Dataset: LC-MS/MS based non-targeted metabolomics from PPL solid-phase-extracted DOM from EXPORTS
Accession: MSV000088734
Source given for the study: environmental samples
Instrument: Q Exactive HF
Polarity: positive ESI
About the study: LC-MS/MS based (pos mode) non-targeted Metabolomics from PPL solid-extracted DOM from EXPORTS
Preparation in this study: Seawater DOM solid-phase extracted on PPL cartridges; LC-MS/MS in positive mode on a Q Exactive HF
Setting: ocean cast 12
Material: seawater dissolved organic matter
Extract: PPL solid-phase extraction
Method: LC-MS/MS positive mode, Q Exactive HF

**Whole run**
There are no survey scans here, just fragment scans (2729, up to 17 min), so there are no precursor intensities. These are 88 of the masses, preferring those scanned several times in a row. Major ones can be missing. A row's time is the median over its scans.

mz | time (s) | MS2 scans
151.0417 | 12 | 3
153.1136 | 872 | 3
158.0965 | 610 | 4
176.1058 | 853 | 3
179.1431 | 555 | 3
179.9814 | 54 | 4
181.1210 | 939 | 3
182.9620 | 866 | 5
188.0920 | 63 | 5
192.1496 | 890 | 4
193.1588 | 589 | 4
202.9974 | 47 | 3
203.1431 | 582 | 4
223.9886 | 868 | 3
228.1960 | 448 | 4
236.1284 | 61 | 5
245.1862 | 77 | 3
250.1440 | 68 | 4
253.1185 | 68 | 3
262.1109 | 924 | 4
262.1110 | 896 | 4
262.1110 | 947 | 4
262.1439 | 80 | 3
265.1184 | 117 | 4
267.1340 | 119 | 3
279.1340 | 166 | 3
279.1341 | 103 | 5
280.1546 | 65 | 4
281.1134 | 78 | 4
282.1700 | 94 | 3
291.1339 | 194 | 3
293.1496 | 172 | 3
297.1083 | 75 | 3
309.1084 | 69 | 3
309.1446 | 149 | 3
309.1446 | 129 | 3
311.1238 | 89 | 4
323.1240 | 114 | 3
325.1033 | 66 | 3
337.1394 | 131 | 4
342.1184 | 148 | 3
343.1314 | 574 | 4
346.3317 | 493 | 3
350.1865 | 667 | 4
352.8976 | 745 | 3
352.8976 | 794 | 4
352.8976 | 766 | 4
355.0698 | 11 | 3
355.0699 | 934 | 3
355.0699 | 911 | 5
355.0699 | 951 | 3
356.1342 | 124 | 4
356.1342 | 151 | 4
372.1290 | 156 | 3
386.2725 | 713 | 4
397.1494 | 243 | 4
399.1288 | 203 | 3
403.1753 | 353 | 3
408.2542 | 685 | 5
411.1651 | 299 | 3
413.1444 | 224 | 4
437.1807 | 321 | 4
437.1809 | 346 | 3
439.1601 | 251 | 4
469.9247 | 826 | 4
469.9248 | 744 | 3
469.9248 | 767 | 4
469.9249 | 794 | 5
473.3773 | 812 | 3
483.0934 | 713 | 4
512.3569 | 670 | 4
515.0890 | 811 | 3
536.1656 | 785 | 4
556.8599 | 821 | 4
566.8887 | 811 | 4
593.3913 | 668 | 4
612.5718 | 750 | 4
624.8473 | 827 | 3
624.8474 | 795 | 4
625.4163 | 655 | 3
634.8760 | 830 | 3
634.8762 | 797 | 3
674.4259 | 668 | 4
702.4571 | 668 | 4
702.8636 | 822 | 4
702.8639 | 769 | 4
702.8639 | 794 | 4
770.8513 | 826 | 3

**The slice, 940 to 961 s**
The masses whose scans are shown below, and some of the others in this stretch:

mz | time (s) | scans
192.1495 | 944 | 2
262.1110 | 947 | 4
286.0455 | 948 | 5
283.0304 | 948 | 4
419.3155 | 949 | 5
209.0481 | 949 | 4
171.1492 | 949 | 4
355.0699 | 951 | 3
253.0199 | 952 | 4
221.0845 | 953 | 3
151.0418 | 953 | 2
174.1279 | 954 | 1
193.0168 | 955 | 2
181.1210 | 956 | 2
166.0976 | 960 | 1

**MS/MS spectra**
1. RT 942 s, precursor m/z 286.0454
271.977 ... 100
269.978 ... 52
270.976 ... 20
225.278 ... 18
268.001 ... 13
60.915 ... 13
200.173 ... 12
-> Reads as inorganic or metal-containing ion. Estimated probability 0.80.

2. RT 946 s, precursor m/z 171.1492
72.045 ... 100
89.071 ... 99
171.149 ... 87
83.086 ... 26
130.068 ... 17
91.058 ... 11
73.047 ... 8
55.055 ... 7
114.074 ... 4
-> Likely formula C9H18N2O ([M+H]+, ion C9H19N2O+). Estimated probability 0.89.
Candidates for C9H18N2O [M+H]+, with the chance of each: 14% 3-Cyclohexyl-1,1-dimethylurea, CN(C)C(=O)NC1CCCCC1 | 86% something else
Peaks: 55.055 C4H7+ | 72.045 C3H6NO+ | 83.086 C6H11+ | 89.071 C3H9N2O+ | 171.149 C9H19N2O+ (precursor)

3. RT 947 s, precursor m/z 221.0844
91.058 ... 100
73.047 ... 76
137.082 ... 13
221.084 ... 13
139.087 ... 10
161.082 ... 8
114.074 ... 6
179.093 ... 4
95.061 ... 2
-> Reads as metal adduct ion. Estimated probability 0.97.

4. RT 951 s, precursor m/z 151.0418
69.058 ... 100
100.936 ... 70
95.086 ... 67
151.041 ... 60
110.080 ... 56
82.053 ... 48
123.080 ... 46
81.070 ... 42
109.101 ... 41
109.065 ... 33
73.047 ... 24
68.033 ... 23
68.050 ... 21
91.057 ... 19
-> Unknown.

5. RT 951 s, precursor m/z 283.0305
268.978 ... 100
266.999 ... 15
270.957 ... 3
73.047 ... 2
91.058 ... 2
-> Reads as inorganic or metal-containing ion. Estimated probability 0.80.

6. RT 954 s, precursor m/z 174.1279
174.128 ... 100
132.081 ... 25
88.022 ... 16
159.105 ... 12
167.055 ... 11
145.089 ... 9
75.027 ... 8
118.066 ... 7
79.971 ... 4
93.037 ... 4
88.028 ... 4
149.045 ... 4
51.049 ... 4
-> Composition C12H16N+; not identified further. A better scan would help confirm this.

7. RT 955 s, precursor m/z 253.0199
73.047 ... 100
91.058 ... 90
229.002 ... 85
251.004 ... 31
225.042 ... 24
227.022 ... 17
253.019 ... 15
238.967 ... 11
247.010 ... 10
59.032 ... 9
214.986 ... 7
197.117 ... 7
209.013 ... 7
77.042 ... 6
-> Reads as iron adduct ion (FeC7H17O4S+). Estimated probability 0.92.

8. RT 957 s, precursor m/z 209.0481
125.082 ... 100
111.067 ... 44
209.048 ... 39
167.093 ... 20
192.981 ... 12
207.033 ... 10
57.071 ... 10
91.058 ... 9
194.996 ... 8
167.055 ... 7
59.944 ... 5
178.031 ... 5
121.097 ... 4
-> Low-mass fragments fit 111.067 C4H7N4+.

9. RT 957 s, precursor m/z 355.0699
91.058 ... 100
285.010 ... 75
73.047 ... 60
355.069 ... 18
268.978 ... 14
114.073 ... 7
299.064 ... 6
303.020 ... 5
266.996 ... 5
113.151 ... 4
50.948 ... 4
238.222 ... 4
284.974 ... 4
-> Reads as siloxane background ion. Estimated probability 0.95.

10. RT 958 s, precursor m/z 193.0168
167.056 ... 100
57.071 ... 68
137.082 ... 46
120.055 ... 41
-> Reads as siloxane background ion. A better scan would help confirm this. Estimated probability 0.93.

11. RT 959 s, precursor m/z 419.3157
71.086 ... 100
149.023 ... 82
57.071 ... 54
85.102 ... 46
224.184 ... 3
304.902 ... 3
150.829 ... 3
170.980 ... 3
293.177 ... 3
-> Likely formula C26H42O4 ([M+H]+, ion C26H43O4+). Estimated probability 0.98. Class: Benzene and substituted derivatives.
Peaks: 57.071 C4H9+ | 71.086 C5H11+ | 85.102 C6H13+ | 149.023 C8H5O3+

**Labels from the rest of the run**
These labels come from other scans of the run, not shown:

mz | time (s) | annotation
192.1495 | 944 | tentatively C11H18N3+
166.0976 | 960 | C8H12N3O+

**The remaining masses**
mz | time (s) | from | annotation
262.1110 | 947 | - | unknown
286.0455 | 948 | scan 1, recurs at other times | probably an inorganic or metal-containing ion (perhaps background, or a peak's tail)
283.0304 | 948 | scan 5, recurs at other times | probably an inorganic or metal-containing ion (perhaps background, or a peak's tail)
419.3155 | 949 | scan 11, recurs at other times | probably C26H42O4 [M+H]+ (perhaps background, or a peak's tail)
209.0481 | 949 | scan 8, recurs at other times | unknown (perhaps background, or a peak's tail)
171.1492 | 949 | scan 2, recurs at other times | probably C9H18N2O [M+H]+ (perhaps background, or a peak's tail)
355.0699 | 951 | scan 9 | probably a siloxane background ion
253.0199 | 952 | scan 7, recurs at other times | probably an iron adduct ion (perhaps background, or a peak's tail)
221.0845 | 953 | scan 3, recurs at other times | probably a metal adduct ion (perhaps background, or a peak's tail)
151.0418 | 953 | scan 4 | unknown
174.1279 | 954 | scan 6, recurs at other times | probably C12H16N+ (perhaps background, or a peak's tail)
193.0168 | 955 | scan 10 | probably a siloxane background ion
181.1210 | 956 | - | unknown